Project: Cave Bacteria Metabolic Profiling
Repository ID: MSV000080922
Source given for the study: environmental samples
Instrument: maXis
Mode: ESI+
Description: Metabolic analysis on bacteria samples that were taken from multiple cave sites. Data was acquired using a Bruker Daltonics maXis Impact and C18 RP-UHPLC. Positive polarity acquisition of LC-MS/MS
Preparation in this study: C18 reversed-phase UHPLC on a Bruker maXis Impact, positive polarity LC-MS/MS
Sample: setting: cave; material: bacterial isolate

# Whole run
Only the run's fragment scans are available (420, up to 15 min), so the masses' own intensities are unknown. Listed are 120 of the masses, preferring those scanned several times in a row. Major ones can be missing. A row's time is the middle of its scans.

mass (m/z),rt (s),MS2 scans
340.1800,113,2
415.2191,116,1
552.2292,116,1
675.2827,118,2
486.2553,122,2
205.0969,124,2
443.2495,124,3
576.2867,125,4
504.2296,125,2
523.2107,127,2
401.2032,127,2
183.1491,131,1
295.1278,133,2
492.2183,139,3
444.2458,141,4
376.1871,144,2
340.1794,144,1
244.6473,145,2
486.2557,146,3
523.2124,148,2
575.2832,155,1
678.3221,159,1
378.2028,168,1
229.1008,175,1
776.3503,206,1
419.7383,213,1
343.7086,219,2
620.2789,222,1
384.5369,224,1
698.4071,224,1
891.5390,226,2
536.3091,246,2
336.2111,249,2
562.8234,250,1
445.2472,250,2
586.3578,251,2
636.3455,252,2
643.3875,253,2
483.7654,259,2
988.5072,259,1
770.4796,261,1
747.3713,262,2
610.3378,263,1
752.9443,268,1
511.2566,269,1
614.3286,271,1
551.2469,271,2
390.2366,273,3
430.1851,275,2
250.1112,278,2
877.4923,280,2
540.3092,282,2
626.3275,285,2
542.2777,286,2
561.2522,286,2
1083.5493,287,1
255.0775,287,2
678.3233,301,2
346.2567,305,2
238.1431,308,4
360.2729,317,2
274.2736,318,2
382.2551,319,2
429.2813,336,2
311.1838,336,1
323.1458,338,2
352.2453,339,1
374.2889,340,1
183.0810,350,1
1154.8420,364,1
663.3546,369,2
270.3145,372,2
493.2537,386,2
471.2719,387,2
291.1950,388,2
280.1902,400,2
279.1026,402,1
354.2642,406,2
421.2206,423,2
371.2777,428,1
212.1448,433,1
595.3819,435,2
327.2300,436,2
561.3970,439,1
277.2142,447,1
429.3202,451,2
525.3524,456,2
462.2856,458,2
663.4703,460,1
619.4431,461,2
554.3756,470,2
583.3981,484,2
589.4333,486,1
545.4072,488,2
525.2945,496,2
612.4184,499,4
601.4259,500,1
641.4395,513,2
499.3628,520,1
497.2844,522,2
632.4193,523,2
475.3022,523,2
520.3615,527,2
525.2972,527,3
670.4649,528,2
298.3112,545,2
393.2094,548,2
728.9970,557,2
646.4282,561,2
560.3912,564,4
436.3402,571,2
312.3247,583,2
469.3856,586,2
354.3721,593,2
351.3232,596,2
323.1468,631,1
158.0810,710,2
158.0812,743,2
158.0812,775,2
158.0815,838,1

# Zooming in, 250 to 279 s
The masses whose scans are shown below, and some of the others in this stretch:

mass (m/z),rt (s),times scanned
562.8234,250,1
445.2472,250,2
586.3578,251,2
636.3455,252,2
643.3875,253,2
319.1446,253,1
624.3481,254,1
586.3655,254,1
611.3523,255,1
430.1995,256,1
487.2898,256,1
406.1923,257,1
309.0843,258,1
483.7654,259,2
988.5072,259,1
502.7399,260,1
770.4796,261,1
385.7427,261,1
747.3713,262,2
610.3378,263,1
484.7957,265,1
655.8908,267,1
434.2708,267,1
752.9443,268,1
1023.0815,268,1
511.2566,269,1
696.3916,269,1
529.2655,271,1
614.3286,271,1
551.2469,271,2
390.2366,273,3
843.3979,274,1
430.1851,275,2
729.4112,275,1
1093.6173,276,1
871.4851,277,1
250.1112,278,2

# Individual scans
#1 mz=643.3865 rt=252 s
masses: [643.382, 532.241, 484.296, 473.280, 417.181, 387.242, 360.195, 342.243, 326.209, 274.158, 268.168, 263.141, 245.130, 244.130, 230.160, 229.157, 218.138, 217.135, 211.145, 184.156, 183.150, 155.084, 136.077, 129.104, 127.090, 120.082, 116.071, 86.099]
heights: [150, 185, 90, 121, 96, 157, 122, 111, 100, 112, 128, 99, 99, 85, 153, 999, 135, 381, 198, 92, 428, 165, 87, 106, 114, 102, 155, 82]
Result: Likely formula C33H50N6O7 ([M+H]+, ion C33H51N6O7+). A better scan would help confirm this.

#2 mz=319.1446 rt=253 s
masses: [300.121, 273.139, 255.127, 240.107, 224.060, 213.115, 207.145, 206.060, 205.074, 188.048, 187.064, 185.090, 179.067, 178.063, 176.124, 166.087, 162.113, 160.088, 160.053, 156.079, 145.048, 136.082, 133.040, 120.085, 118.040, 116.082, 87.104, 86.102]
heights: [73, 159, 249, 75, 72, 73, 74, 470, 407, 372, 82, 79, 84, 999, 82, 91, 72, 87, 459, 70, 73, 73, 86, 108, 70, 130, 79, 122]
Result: Mass differences fit CH2O2 to 273.139, CH2O2 + H2O to 255.127. No formula scored well. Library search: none.

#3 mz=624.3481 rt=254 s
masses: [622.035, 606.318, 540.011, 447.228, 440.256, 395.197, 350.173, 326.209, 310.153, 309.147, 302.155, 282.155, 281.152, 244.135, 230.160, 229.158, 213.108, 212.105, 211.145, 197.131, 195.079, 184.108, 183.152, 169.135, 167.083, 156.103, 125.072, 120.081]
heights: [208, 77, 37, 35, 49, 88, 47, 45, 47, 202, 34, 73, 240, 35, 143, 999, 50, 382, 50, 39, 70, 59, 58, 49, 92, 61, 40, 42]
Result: Candidate ion formulas, none certain: C31H50N3O10+, score 0.12. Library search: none.

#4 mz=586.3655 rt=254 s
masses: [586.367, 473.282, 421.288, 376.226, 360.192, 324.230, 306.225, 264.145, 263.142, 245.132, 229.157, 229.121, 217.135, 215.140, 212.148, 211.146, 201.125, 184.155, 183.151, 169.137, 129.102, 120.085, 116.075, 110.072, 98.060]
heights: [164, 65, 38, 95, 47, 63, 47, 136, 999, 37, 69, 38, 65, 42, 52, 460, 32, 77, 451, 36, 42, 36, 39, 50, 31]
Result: Likely formula C31H47N5O6 ([M+H]+, ion C31H48N5O6+). A better scan would help confirm this.

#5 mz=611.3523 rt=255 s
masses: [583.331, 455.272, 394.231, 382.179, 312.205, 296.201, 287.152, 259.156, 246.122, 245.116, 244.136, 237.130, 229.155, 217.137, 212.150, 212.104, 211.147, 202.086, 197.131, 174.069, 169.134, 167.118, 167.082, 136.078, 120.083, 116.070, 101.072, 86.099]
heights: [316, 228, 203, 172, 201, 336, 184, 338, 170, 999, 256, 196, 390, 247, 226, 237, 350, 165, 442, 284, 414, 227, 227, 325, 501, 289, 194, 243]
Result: Small ions: 116.070 C5H10NO2+, 101.072 C4H9N2O+. No formula scored well. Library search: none.

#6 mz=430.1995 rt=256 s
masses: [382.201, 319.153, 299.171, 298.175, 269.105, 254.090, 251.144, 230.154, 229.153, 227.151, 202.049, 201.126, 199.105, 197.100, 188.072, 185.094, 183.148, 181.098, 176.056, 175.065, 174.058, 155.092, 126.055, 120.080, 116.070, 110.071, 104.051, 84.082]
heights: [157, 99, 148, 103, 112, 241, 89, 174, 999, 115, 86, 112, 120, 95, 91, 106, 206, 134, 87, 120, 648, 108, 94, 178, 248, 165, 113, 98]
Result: Best ion formula, uncertain: C19H32N3O6S+. Class: Carboxylic acids and derivatives. A better scan would help confirm this.

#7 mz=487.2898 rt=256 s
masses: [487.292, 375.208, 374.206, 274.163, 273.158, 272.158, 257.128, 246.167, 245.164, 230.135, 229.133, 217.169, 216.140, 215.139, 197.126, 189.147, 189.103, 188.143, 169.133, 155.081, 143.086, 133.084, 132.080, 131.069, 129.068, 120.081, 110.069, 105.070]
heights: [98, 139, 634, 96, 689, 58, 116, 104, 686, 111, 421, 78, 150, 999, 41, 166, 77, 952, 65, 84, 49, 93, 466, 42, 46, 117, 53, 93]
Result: Fragments: 215.139 C10H19N2O3+, 188.143 C13H18N+. Likely formula C26H38N4O5 ([M+H]+, ion C26H39N4O5+).

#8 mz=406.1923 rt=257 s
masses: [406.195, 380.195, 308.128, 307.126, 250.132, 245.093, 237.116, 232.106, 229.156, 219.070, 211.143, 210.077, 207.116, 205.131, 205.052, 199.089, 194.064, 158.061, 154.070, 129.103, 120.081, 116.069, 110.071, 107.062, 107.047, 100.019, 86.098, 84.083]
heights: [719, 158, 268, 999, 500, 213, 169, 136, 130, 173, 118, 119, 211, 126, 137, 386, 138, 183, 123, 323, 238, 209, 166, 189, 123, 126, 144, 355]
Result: Small ions: 116.069 C5H10NO2+, 86.098 C5H12N+. No formula scored well. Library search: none.

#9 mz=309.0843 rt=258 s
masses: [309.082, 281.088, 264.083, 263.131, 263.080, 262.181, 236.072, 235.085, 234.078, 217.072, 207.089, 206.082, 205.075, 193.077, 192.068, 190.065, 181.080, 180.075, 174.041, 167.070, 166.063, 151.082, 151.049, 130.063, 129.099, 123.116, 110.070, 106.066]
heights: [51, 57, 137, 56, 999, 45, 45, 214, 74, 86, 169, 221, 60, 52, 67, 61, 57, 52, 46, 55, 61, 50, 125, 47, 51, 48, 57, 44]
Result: Mass differences fit CH2O2 to 263.080, C2H2O3 to 235.085. Fragment formulas: 263.080 C16H11N2O2+, 235.085 C15H11N2O+. Best ion formula, uncertain: C17H13N2O4+.
Candidates for C17H12N2O4 [M+H]+, with the chance of each: Flazin, O=C(O)c1cc2c([nH]c3ccccc32)c(-c2ccc(CO)o2)n1: 0.50; other: 0.50

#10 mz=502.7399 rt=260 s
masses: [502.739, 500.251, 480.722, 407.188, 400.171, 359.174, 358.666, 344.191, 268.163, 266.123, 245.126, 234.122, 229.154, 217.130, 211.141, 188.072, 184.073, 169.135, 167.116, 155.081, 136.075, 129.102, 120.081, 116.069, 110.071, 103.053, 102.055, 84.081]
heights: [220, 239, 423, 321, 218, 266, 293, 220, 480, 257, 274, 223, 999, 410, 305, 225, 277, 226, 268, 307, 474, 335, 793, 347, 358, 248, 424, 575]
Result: Small ions: 102.055 C4H8NO2+, 84.081 C5H10N+. No formula scored well. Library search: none.

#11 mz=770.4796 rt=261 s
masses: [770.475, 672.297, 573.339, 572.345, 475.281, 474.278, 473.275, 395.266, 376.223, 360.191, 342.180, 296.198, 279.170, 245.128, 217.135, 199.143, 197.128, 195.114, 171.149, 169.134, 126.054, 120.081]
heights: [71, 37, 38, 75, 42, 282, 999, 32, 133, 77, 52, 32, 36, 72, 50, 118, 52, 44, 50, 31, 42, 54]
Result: Likely formula C40H63N7O8 ([M+H]+, ion C40H64N7O8+). Class: Polypeptides. A better scan would help confirm this.
Candidates for C40H63N7O8 [M+H]+, with the chance of each: CC(C)CC(NC(=O)C(Cc1ccccc1)NC(=O)C1CCCN1C(=O)C1CCCN1C(=O)C(NC(=O)C(NC(=O)C(N)C(C)C)C(C)C)C(C)C)C(=O)O (in silico): 0.13; other: 0.87

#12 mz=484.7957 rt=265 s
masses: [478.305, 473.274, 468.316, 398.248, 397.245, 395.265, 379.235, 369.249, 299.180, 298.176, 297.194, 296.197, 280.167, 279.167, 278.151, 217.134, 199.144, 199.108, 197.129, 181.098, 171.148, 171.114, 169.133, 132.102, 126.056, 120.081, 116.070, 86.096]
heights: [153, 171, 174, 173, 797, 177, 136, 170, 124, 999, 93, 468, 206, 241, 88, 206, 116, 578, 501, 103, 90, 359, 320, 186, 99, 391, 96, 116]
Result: Small ions: 116.070 C5H10NO2+, 86.096 C5H12N+. No formula scored well. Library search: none.

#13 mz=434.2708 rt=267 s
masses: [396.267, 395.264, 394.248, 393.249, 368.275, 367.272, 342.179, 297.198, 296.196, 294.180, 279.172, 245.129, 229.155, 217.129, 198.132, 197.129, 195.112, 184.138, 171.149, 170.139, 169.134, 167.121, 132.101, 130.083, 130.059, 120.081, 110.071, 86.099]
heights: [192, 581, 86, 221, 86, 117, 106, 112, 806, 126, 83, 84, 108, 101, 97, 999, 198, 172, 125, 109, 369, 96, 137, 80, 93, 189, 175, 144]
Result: No formula scored well. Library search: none.

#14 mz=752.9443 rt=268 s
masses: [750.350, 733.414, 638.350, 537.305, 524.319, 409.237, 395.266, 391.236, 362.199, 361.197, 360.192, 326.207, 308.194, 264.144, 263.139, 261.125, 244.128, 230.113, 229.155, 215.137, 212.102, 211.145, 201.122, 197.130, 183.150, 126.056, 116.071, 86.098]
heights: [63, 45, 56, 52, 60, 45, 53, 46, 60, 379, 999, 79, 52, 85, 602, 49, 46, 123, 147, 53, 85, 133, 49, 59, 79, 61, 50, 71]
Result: Small ions: 116.071 C5H10NO2+, 86.098 C5H12N+. No formula scored well. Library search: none.

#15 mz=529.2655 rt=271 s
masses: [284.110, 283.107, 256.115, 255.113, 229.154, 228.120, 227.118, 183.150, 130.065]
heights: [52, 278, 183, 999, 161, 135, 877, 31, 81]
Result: Best ion formula, uncertain: C27H37N4O7+. This ion alone may not settle the call.

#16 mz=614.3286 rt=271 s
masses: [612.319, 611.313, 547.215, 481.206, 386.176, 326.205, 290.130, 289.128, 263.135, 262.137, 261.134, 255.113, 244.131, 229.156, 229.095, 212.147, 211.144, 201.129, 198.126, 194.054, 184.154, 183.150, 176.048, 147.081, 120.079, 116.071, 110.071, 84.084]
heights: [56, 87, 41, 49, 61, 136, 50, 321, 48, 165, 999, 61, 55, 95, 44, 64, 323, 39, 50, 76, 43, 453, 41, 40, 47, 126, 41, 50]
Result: Fragment formulas: 211.144 C11H19N2O2+, 183.150 C10H19N2O+, 116.071 C5H10NO2+. Best ion formula, uncertain: C30H44N7O7+.

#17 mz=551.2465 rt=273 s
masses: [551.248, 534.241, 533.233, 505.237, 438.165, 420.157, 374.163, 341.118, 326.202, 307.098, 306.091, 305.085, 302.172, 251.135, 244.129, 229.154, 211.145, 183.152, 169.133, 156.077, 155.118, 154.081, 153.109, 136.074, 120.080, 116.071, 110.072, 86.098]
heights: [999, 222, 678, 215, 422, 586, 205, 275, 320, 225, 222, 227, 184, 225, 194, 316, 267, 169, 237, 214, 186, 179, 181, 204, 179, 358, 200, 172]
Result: Mass differences fit H2O to 533.233. Likely formula C27H36N4O7 ([M+Na]+, ion C27H36N4NaO7+). A better scan would help confirm this.

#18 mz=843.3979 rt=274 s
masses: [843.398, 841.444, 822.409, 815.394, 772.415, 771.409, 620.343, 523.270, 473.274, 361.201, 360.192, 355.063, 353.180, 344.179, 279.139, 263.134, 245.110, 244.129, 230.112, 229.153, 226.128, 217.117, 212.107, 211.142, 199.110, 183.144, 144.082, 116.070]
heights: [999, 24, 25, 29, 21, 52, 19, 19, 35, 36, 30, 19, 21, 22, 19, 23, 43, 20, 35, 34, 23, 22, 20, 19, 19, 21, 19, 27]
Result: Best ion formula, uncertain: C41H56N8NaO10+. This ion alone may not settle the call.

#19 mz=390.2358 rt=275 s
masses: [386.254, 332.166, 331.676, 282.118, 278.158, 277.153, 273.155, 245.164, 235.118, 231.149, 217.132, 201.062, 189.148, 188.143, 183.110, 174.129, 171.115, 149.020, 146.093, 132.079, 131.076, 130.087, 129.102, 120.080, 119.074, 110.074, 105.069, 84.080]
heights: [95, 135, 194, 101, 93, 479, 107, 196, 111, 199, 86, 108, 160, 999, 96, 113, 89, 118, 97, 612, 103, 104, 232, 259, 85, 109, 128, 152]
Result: Best ion formula, uncertain: C21H32N3O4+. A better scan would help confirm this.

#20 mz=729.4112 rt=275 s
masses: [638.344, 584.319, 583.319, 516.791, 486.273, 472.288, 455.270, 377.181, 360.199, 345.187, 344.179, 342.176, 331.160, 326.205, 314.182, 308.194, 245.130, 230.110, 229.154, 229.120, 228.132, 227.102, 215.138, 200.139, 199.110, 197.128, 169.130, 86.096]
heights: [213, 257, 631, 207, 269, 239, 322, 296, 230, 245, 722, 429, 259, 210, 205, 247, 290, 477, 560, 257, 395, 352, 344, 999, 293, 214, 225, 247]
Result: Mass differences fit C3H9NO2 to 638.344. Small ions: 86.096 C5H12N+. No formula scored well. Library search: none.

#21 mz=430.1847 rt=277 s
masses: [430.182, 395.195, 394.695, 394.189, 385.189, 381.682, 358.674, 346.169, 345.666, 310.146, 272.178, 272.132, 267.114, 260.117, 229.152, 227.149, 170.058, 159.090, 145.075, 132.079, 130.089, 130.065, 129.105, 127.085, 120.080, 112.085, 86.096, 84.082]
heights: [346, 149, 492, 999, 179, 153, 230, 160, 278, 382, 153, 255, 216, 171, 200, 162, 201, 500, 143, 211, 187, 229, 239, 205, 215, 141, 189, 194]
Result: Small ions: 86.096 C5H12N+, 84.082 C5H10N+. No formula scored well. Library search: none.

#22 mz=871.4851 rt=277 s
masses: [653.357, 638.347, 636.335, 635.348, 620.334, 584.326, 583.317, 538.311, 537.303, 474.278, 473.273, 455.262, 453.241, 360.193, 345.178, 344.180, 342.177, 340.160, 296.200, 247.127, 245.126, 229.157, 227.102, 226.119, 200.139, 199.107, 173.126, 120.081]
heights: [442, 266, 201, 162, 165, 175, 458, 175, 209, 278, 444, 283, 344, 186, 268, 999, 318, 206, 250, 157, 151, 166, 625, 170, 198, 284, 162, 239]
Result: No formula scored well. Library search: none.

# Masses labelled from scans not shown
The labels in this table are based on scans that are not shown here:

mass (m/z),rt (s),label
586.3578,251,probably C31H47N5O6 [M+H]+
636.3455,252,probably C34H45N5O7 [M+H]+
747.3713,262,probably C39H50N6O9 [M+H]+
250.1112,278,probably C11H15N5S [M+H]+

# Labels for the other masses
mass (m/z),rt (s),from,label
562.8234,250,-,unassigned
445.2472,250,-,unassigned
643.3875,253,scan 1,probably C33H50N6O7 [M+H]+
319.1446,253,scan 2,unassigned
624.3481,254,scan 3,unassigned
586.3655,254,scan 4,probably C31H47N5O6 [M+H]+
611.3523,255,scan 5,unassigned
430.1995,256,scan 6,tentatively C19H32N3O6S+
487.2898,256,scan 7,probably C26H38N4O5 [M+H]+
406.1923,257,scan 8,unassigned
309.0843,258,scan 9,tentatively C17H13N2O4+
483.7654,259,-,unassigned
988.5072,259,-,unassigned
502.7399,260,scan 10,unassigned
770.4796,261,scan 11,probably C40H63N7O8 [M+H]+
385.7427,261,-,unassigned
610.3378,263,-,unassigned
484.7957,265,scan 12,unassigned
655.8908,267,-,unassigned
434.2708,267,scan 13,unassigned
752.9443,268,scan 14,unassigned
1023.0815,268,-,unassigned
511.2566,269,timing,probably [M+H-H2O]+ of the molecule that gives 551.2469 (C27H36N4O7)
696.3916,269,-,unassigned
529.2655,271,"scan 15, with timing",probably [M+H]+ of the molecule that gives 551.2469 (C27H36N4O7)
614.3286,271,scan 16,tentatively C30H44N7O7+
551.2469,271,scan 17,probably C27H36N4O7 [M+Na]+
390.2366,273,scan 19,tentatively C21H32N3O4+
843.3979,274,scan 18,tentatively C41H56N8NaO10+
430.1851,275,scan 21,unassigned
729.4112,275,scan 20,unassigned
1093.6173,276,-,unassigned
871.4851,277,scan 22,unassigned

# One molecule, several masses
- At 271 s, 3 masses probably come from one molecule, C27H36N4O7: 551.2469 [M+Na]+, 529.2655 [M+H]+ and 511.2566 [M+H-H2O]+.